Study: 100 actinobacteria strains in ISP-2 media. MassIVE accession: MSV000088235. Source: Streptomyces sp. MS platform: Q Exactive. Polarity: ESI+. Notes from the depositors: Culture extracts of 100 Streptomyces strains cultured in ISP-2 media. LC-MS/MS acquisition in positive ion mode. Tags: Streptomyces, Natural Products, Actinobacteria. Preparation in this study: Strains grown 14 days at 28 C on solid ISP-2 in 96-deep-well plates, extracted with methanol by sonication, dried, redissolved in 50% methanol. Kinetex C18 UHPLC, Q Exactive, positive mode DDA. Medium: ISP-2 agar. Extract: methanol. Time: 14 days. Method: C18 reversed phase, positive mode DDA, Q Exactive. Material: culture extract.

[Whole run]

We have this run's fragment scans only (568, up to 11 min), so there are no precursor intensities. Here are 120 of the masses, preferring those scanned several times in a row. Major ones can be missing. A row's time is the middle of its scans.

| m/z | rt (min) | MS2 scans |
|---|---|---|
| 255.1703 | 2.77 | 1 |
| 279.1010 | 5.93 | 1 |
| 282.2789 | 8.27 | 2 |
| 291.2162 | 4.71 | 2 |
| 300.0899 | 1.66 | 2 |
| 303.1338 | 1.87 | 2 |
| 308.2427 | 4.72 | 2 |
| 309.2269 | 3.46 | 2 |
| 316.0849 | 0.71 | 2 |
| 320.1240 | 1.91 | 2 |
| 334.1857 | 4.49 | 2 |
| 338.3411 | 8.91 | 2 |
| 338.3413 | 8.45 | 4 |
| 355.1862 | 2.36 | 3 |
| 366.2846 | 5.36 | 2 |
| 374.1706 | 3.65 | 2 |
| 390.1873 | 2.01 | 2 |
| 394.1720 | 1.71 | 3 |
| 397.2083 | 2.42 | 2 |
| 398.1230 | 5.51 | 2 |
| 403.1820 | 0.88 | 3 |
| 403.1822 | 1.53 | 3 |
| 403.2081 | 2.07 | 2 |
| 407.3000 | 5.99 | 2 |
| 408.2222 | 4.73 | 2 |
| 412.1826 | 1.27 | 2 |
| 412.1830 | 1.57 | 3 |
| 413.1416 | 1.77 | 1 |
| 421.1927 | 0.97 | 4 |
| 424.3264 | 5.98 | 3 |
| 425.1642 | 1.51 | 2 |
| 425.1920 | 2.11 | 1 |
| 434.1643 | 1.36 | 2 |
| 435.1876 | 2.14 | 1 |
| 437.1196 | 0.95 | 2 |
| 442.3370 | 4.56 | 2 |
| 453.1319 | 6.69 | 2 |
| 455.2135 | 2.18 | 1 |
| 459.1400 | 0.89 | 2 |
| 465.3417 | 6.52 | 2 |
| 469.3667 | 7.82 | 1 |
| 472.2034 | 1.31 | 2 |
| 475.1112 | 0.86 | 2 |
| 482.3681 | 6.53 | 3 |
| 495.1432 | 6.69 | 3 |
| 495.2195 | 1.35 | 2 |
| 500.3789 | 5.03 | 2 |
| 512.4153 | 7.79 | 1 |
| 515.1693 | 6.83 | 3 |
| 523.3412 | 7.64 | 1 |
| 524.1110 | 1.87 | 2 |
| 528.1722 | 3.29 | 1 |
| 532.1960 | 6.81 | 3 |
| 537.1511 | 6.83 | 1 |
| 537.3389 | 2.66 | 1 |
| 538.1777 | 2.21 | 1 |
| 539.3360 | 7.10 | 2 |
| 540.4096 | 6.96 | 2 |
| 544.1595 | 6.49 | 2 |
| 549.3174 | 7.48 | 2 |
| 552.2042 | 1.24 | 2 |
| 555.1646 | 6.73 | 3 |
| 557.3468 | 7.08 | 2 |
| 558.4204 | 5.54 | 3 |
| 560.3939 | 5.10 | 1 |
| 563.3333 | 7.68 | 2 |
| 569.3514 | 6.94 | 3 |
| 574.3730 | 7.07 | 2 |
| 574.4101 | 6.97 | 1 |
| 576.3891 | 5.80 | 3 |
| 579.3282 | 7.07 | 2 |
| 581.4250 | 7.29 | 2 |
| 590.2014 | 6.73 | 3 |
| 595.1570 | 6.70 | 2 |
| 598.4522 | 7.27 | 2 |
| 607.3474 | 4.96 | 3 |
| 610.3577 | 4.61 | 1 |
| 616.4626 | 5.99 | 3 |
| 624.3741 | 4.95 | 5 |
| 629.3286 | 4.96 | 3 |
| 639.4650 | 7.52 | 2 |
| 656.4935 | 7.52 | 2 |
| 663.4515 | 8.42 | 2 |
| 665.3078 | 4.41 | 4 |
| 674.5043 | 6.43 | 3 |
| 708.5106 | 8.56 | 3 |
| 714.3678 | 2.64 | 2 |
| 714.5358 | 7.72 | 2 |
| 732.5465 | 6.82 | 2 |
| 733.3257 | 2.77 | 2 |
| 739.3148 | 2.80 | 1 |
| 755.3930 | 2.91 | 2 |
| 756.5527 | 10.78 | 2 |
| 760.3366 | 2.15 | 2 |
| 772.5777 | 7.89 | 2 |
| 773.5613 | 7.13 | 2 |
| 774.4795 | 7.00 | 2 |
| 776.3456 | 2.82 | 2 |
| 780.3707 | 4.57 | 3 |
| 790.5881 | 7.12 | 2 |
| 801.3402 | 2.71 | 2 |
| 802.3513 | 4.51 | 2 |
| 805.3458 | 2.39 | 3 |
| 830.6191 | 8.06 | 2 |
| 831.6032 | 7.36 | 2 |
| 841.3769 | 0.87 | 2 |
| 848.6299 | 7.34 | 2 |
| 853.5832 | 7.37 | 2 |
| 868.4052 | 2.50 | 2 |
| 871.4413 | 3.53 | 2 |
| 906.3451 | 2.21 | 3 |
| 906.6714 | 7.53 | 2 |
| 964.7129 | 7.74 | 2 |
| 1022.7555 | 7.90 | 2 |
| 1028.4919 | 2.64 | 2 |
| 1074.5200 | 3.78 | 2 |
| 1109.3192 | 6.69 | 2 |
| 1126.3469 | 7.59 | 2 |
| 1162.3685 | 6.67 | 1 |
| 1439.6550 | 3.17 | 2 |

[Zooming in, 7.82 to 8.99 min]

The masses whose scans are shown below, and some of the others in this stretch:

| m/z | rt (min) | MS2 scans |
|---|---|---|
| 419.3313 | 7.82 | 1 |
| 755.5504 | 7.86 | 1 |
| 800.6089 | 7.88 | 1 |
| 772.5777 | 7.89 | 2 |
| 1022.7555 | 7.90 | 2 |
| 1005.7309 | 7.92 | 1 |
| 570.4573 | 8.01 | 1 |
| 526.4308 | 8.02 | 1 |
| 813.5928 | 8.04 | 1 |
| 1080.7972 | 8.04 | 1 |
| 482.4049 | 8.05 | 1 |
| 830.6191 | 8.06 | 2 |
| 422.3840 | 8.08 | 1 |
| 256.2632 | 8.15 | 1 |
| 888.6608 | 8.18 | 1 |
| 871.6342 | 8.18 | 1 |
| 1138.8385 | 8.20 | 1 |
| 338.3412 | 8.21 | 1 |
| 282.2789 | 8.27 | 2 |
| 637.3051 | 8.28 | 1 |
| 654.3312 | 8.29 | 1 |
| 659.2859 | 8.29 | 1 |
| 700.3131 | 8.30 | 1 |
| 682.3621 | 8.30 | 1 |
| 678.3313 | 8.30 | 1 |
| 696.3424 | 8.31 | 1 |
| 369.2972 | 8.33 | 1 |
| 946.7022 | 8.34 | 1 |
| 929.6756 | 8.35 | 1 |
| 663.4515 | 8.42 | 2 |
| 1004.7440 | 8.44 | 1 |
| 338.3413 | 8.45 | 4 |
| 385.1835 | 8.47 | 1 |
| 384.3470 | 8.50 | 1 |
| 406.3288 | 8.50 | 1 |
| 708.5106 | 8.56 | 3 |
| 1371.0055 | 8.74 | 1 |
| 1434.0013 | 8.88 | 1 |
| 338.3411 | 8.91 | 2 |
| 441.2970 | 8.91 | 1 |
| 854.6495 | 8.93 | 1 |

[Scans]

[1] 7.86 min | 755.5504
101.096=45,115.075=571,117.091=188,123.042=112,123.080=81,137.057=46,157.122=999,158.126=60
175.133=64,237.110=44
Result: Tentative composition C39H79O13+.
Chance of each structure: 0.07 C=CCOC(C)COC(C)COC(C)COC(C)COC(C)COC(C)COC(C)COC(C)COC(C)COC(C)COC(C)COC(C)CO as [M+H]+ (in silico) | 0.06 C=CCOCC(C)OCC(C)OCC(C)OCC(C)OCC(C)OCC(C)OCC(C)OCC(C)OCC(C)OCC(C)OCC(C)OCC(C)O as [M+H]+ (in silico) | 0.04 CC(O)COC(C)COC(C)COC(C)COC(C)COC(C)COC(C)COC(C)COC(C)COC(C)COC(C)COC(C)COC(C)CO as [M+H-H2O]+ | 0.83 none of these
Peaks: 101.096 C6H13O+ | 115.075 C6H11O2+ | 117.091 C6H13O2+ | 157.122 C9H17O2+ | 175.133 C9H19O3+

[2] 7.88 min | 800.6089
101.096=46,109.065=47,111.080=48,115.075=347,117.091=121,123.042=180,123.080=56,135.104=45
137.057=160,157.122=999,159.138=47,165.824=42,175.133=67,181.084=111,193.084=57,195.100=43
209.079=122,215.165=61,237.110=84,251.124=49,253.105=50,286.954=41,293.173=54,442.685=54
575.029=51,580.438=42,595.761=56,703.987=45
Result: Small ions: 157.122 C9H17O2+, 115.075 C6H11O2+. Formula: undetermined. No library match.

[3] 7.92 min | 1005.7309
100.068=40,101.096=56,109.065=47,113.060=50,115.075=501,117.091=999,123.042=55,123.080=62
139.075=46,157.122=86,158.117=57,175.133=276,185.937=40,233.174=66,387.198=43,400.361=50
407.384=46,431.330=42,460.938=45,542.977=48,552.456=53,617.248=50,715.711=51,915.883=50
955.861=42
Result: Ion C51H105O18+, likely [M+H]+ of C51H104O18; structure open. Likely class: Organooxygen compounds.
Chance of each structure for C51H104O18 [M+H]+: 0.46 CC(O)COC(C)COC(C)COC(C)COC(C)COC(C)COC(C)COC(C)COC(C)COC(C)COC(C)COC(C)COC(C)COC(C)COC(C)COC(C)COC(C)CO | 0.54 none of these
Peaks: 101.096 C6H13O+ | 109.065 C7H9O+ | 113.060 C6H9O2+ | 115.075 C6H11O2+ | 117.091 C6H13O2+ | 139.075 C8H11O2+ | 157.122 C9H17O2+ | 175.133 C9H19O3+ | 233.174 C12H25O4+ | 431.330 C31H43O+

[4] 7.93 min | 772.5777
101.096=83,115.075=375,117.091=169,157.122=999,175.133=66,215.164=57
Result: Tentative composition C39H82NO13+.
Chance of each structure for C39H78O13 [M+NH4]+: 0.09 C=CCOCC(C)OCC(C)OCC(C)OCC(C)OCC(C)OCC(C)OCC(C)OCC(C)OCC(C)OCC(C)OCC(C)OCC(C)O (in silico) | 0.04 C=CCOC(C)COC(C)COC(C)COC(C)COC(C)COC(C)COC(C)COC(C)COC(C)COC(C)COC(C)COC(C)CO (in silico) | 0.87 none of these
Peaks: 101.096 C6H13O+ | 115.075 C6H11O2+ | 117.091 C6H13O2+ | 157.122 C9H17O2+ | 175.133 C9H19O3+ | 215.164 C12H23O3+

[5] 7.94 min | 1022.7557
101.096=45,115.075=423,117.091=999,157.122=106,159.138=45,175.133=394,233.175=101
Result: Elutes with scan 3, and the two masses fit one molecule, C51H104O18, as [M+H]+ there and [M+NH4]+ here. [M+NH4]+ of C51H104O18; best candidate, uncertain: CC(O)COC(C)COC(C)COC(C)COC(C)COC(C)COC(C)COC(C)COC(C)COC(C)COC(C)COC(C)COC(C)COC(C)COC(C)COC(C)COC(C)CO.
Chance of each structure for C51H104O18 [M+NH4]+: 0.58 CC(O)COC(C)COC(C)COC(C)COC(C)COC(C)COC(C)COC(C)COC(C)COC(C)COC(C)COC(C)COC(C)COC(C)COC(C)COC(C)COC(C)CO | 0.42 none of these
Peaks: 101.096 C6H13O+ | 115.075 C6H11O2+ | 117.091 C6H13O2+ | 157.122 C9H17O2+ | 159.138 C9H19O2+ | 175.133 C9H19O3+ | 233.175 C12H25O4+

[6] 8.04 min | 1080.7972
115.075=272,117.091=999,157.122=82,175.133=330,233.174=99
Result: Ion C54H114NO19+, likely [M+NH4]+ of C54H110O19; structure open. Likely class: Organooxygen compounds.
Chance of each structure for C54H110O19 [M+NH4]+: 0.46 CC(O)COC(C)COC(C)COC(C)COC(C)COC(C)COC(C)COC(C)COC(C)COC(C)COC(C)COC(C)COC(C)COC(C)COC(C)COC(C)COC(C)COC(C)CO | 0.54 none of these
Peaks: 115.075 C6H11O2+ | 117.091 C6H13O2+ | 157.122 C9H17O2+ | 175.133 C9H19O3+ | 233.174 C12H25O4+

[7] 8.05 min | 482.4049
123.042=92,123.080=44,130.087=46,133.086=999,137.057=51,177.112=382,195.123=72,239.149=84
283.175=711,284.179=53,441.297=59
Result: Ion C25H56NO7+, likely [M+NH4]+ of C25H52O7; structure open. Likely class: Organooxygen compounds.
Chance of each structure for C25H52O7 [M+NH4]+: 0.24 CCCCCCCCCCCCCOCCOCCOCCOCCOCCOCCO | 0.08 CCCCCCCCCCCC(C)OCCOCCOCCOCCOCCOCCO (in silico) | 0.68 none of these
Peaks: 195.123 C8H19O5+ | 239.149 C10H23O6+ | 283.175 C12H27O7+

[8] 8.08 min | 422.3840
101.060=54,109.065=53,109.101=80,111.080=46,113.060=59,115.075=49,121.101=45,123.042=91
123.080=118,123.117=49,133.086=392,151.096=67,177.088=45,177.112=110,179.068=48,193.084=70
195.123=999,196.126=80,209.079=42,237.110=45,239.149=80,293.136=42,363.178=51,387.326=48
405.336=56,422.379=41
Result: Ion C23H52NO5+, likely [M+NH4]+ of C23H48O5; structure open.
Chance of each structure for C23H48O5 [M+NH4]+: 0.48 2-[2-[2-(2-pentadecoxyethoxy)ethoxy]ethoxy]ethanol, CCCCCCCCCCCCCCCOCCOCCOCCOCCO | 0.52 none of these
Peaks: 101.060 C5H9O2+ | 109.065 C7H9O+ | 109.101 C8H13+ | 111.080 C7H11O+ | 113.060 C6H9O2+ | 115.075 C6H11O2+ | 121.101 C9H13+ | 123.117 C9H15+ | 151.096 C6H15O4+ | 195.123 C8H19O5+ | 422.379 precursor

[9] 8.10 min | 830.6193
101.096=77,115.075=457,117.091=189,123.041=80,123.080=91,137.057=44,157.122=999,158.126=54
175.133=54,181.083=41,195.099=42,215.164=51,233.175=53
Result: Tentative composition C42H88NO14+.
Chance of each structure for C42H84O14 [M+NH4]+: 0.06 C=CCOC(C)COC(C)COC(C)COC(C)COC(C)COC(C)COC(C)COC(C)COC(C)COC(C)COC(C)COC(C)COC(C)CO (in silico) | 0.06 C=CCOCC(C)OCC(C)OCC(C)OCC(C)OCC(C)OCC(C)OCC(C)OCC(C)OCC(C)OCC(C)OCC(C)OCC(C)OCC(C)O (in silico) | 0.88 none of these
Peaks: 101.096 C6H13O+ | 115.075 C6H11O2+ | 117.091 C6H13O2+ | 157.122 C9H17O2+ | 175.133 C9H19O3+ | 215.164 C12H23O3+ | 233.175 C12H25O4+

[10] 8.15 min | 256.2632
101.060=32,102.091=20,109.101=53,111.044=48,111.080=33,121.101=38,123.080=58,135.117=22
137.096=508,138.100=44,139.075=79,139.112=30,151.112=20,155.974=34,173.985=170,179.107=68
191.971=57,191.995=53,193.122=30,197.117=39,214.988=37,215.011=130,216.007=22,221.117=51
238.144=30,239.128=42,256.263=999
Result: Formula: undetermined. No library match.

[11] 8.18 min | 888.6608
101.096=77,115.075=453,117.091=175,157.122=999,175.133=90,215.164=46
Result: Tentative composition C45H94NO15+.
Peaks: 101.096 C6H13O+ | 115.075 C6H11O2+ | 117.091 C6H13O2+ | 157.122 C9H17O2+ | 175.133 C9H19O3+ | 215.164 C12H23O3+

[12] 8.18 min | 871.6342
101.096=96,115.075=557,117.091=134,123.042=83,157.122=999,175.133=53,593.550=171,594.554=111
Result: Small ions: 117.091 C6H13O2+, 101.096 C6H13O+. Formula: undetermined. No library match.

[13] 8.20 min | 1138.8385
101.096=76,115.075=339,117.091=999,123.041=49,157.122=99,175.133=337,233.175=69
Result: [M+NH4]+ of C57H116O20; best candidate, uncertain: CC(O)COC(C)COC(C)COC(C)COC(C)COC(C)COC(C)COC(C)COC(C)COC(C)COC(C)COC(C)COC(C)COC(C)COC(C)COC(C)COC(C)COC(C)COC(C)CO.
Chance of each structure for C57H116O20 [M+NH4]+: 0.59 CC(O)COC(C)COC(C)COC(C)COC(C)COC(C)COC(C)COC(C)COC(C)COC(C)COC(C)COC(C)COC(C)COC(C)COC(C)COC(C)COC(C)COC(C)COC(C)CO | 0.41 none of these
Peaks: 101.096 C6H13O+ | 115.075 C6H11O2+ | 117.091 C6H13O2+ | 157.122 C9H17O2+ | 175.133 C9H19O3+ | 233.175 C12H25O4+

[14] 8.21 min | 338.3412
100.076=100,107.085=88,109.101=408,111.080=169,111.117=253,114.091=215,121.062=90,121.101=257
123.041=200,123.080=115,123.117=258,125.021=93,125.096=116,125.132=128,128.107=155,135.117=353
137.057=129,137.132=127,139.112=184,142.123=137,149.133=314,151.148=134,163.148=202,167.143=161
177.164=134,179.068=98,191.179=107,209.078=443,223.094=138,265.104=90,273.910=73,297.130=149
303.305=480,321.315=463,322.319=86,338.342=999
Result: Tentatively the lipid FA 22:1 amide (C22H43NO, [M+H]+).
Peaks: 100.076 C5H10NO+ | 107.085 C8H11+ | 109.101 C8H13+ | 111.080 C7H11O+ | 111.117 C8H15+ | 114.091 C6H12NO+ | 121.101 C9H13+ | 123.117 C9H15+ | 125.096 C8H13O+ | 125.132 C9H17+ | 128.107 C7H14NO+ | 135.117 C10H15+ | 137.132 C10H17+ | 139.112 C9H15O+ | 142.123 C8H16NO+ | 149.133 C11H17+ | 151.148 C11H19+ | 163.148 C12H19+ | 167.143 C11H19O+ | 177.164 C13H21+ | 303.305 C22H39+ (loss of H2O + NH3) | 321.315 C22H41O+ (loss of NH3) | 338.342 precursor

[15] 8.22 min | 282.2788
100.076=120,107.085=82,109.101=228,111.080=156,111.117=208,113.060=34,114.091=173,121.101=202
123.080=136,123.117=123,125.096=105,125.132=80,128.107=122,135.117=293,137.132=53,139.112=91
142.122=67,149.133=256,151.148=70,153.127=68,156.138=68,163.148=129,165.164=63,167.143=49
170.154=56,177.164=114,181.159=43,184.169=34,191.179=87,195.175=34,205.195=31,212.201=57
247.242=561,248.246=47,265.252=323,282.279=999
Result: Tentatively the lipid FA 18:1 amide (C18H35NO, [M+H]+).
Peaks: 100.076 C5H10NO+ | 107.085 C8H11+ | 109.101 C8H13+ | 111.080 C7H11O+ | 111.117 C8H15+ | 114.091 C6H12NO+ | 121.101 C9H13+ | 123.117 C9H15+ | 125.096 C8H13O+ | 125.132 C9H17+ | 128.107 C7H14NO+ | 135.117 C10H15+ | 137.132 C10H17+ | 139.112 C9H15O+ | 142.122 C8H16NO+ | 149.133 C11H17+ | 151.148 C11H19+ | 153.127 C10H17O+ | 156.138 C9H18NO+ | 165.164 C12H21+ | 167.143 C11H19O+ | 170.154 C10H20NO+ | 181.159 C12H21O+ | 184.169 C11H22NO+ (loss of C7H14) | 195.175 C13H23O+ (loss of C5H13N) | 205.195 C15H25+ | 212.201 C13H26NO+ (loss of C5H10) | 247.242 C18H31+ (loss of H2O + NH3) | 265.252 C18H33O+ (loss of NH3) | 282.279 precursor

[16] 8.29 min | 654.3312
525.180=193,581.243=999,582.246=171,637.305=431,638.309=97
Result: Tentative composition C33H54NO8P2+. This spectrum alone may not be enough to confirm it.
Chance of each structure for C33H50O8P2 [M+NH4]+: 0.30 CC(C)(C)c1ccc(OP2(=O)OCC3(CO2)COP(=O)(Oc2ccc(C(C)(C)C)cc2C(C)(C)C)OC3)c(C(C)(C)C)c1 | 0.70 none of these
Peaks: 525.180 C25H35O8P2+ | 581.243 C29H43O8P2+ (loss of C4H11N) | 637.305 C33H51O8P2+ (loss of NH3)

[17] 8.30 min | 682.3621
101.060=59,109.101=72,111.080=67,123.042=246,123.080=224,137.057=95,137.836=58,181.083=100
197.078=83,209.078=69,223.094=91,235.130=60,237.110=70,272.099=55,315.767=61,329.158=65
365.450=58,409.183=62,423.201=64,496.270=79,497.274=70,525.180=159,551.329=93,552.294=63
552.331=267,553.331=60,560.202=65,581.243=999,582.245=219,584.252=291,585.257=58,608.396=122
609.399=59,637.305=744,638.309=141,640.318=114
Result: Precursor loses C3H6 to 640.318, C2H7N to 637.305. Small ions: 109.101 C8H13+. Formula: undetermined. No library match.

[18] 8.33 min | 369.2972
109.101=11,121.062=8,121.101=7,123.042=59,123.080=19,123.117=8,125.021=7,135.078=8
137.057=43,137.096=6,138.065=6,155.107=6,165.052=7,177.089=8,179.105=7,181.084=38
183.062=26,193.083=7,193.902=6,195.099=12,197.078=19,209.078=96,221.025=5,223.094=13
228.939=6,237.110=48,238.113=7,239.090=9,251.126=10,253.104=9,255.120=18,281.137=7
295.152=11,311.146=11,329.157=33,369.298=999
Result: Small ions: 138.065 C6H8N3O+, 137.096 C9H13O+, 123.117 C9H15+, 121.101 C9H13+, 109.101 C8H13+. Formula: undetermined. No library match.

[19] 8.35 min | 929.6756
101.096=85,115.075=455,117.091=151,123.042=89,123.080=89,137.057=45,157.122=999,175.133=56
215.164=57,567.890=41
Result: Small ions: 157.122 C9H17O2+, 101.096 C6H13O+. Formula: undetermined. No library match.

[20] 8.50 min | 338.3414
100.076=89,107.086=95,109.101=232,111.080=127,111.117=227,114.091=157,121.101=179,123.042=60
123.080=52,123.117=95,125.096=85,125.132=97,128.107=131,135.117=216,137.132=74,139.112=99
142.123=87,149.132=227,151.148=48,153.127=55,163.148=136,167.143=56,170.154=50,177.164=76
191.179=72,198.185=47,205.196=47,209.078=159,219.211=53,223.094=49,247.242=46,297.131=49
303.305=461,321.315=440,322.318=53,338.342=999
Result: [M+H]+ of C22H43NO. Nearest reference: FA 22:1 amide; the fit is partial. The chain is known only by its carbons and double bonds. Belongs to fatty acid amide.
Peaks: 109.101 C8H13+ | 111.117 C8H15+ | 114.091 C6H12NO+ | 121.101 C9H13+ | 123.117 C9H15+ | 125.132 C9H17+ | 128.107 C7H14NO+ | 135.117 C10H15+ | 137.132 C10H17+ | 139.112 C9H15O+ | 142.123 C8H16NO+ | 149.132 C11H17+ | 151.148 C11H19+ | 153.127 C10H17O+ | 163.148 C12H19+ | 167.143 C11H19O+ | 170.154 C10H20NO+ | 177.164 C13H21+ | 198.185 C12H24NO+ | 303.305 C22H39+ (loss of H2O + NH3) | 321.315 C22H41O+ (loss of NH3) | 338.342 precursor

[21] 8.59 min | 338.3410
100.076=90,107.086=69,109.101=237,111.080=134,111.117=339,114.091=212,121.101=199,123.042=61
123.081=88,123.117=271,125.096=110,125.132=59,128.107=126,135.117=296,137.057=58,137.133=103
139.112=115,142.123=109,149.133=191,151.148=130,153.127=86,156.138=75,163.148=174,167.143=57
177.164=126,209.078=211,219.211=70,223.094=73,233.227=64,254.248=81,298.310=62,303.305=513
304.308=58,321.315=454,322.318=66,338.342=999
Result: Tentative: FA 22:1 amide (C22H43NO, [M+H]+). (fatty acid amide).
Peaks: 109.101 C8H13+ | 111.117 C8H15+ | 114.091 C6H12NO+ | 121.101 C9H13+ | 123.117 C9H15+ | 125.132 C9H17+ | 128.107 C7H14NO+ | 135.117 C10H15+ | 137.133 C10H17+ | 139.112 C9H15O+ | 142.123 C8H16NO+ | 149.133 C11H17+ | 151.148 C11H19+ | 153.127 C10H17O+ | 156.138 C9H18NO+ | 163.148 C12H19+ | 167.143 C11H19O+ | 177.164 C13H21+ | 254.248 C16H32NO+ (loss of C6H12) | 303.305 C22H39+ (loss of H2O + NH3) | 321.315 C22H41O+ (loss of NH3) | 338.342 precursor

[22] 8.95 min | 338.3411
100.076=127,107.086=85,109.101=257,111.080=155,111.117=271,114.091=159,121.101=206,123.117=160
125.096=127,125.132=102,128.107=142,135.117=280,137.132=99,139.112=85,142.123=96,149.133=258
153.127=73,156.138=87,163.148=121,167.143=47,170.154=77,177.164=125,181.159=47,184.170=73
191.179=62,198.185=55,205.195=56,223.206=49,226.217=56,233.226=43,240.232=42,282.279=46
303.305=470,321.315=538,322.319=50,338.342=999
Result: FA 22:1 amide, C22H43NO, [M+H]+ (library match). Class: fatty acid amide.
Peaks: 109.101 C8H13+ | 111.117 C8H15+ | 114.091 C6H12NO+ | 121.101 C9H13+ | 123.117 C9H15+ | 125.132 C9H17+ | 128.107 C7H14NO+ | 135.117 C10H15+ | 137.132 C10H17+ | 139.112 C9H15O+ | 142.123 C8H16NO+ | 149.133 C11H17+ | 153.127 C10H17O+ | 156.138 C9H18NO+ | 163.148 C12H19+ | 167.143 C11H19O+ | 170.154 C10H20NO+ | 177.164 C13H21+ | 181.159 C12H21O+ | 184.170 C11H22NO+ | 198.185 C12H24NO+ | 223.206 C15H27O+ | 226.217 C14H28NO+ | 240.232 C15H30NO+ (loss of C7H14) | 282.279 C18H36NO+ (loss of C4H8) | 303.305 C22H39+ (loss of H2O + NH3) | 321.315 C22H41O+ (loss of NH3) | 338.342 precursor

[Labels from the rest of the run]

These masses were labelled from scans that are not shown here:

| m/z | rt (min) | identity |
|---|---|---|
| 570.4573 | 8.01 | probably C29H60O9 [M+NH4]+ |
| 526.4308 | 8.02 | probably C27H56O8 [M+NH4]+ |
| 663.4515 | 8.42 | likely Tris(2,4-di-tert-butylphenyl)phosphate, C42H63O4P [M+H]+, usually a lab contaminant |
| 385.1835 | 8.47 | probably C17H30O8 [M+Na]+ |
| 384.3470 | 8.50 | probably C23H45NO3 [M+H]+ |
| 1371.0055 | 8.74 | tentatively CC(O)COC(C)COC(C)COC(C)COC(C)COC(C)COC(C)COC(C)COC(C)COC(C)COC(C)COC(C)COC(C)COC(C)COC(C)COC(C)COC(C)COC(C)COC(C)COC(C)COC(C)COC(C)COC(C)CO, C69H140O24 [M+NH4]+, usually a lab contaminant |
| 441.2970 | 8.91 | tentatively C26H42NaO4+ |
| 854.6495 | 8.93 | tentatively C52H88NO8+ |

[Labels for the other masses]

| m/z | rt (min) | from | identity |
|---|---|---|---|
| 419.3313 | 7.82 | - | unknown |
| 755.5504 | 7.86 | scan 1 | tentatively C39H79O13+ |
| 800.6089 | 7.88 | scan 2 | unknown |
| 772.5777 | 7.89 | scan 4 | tentatively C39H82NO13+ |
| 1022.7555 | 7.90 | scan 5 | tentatively CC(O)COC(C)COC(C)COC(C)COC(C)COC(C)COC(C)COC(C)COC(C)COC(C)COC(C)COC(C)COC(C)COC(C)COC(C)COC(C)COC(C)CO, C51H104O18 [M+NH4]+, usually a lab contaminant |
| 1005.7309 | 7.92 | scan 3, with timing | probably [M+H]+ of the molecule that gives 1022.7555 (C51H104O18), usually a lab contaminant |
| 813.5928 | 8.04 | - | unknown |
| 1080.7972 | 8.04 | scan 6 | probably C54H110O19 [M+NH4]+ |
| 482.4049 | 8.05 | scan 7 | probably C25H52O7 [M+NH4]+ |
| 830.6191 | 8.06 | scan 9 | tentatively C42H88NO14+ |
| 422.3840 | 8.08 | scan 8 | probably C23H48O5 [M+NH4]+ |
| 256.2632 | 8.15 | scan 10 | unknown |
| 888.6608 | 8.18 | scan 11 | tentatively C45H94NO15+ |
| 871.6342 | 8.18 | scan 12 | unknown |
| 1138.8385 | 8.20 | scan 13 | tentatively CC(O)COC(C)COC(C)COC(C)COC(C)COC(C)COC(C)COC(C)COC(C)COC(C)COC(C)COC(C)COC(C)COC(C)COC(C)COC(C)COC(C)COC(C)COC(C)CO, C57H116O20 [M+NH4]+, usually a lab contaminant |
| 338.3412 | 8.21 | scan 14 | tentatively FA 22:1 amide, C22H43NO [M+H]+, usually a lab contaminant |
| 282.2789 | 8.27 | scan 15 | tentatively FA 18:1 amide, C18H35NO [M+H]+, usually a lab contaminant |
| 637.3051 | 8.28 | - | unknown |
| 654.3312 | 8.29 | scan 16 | tentatively C33H54NO8P2+ |
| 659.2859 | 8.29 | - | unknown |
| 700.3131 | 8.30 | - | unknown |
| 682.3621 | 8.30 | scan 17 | unknown |
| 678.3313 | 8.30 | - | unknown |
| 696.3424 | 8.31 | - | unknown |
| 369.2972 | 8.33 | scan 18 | unknown |
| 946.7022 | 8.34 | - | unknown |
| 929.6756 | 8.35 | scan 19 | unknown |
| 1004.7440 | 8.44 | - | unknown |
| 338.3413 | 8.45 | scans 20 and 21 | tentatively FA 22:1 amide or an isomer, C22H43NO [M+H]+, usually a lab contaminant |
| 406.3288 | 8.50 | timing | probably [M+Na]+ of the molecule that gives 384.3470 (C23H45NO3) |
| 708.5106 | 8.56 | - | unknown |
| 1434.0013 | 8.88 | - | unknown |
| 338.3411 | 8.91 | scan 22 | putatively FA 22:1 amide, C22H43NO [M+H]+, usually a lab contaminant |

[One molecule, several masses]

- At 7.90 min, 2 masses probably come from one molecule, tentatively CC(O)COC(C)COC(C)COC(C)COC(C)COC(C)COC(C)COC(C)COC(C)COC(C)COC(C)COC(C)COC(C)COC(C)COC(C)COC(C)COC(C)CO (C51H104O18), usually a lab contaminant: 1022.7555 [M+NH4]+ and 1005.7309 [M+H]+.
- At 8.50 min, 2 masses probably come from one molecule, C23H45NO3: 384.3470 [M+H]+ and 406.3288 [M+Na]+.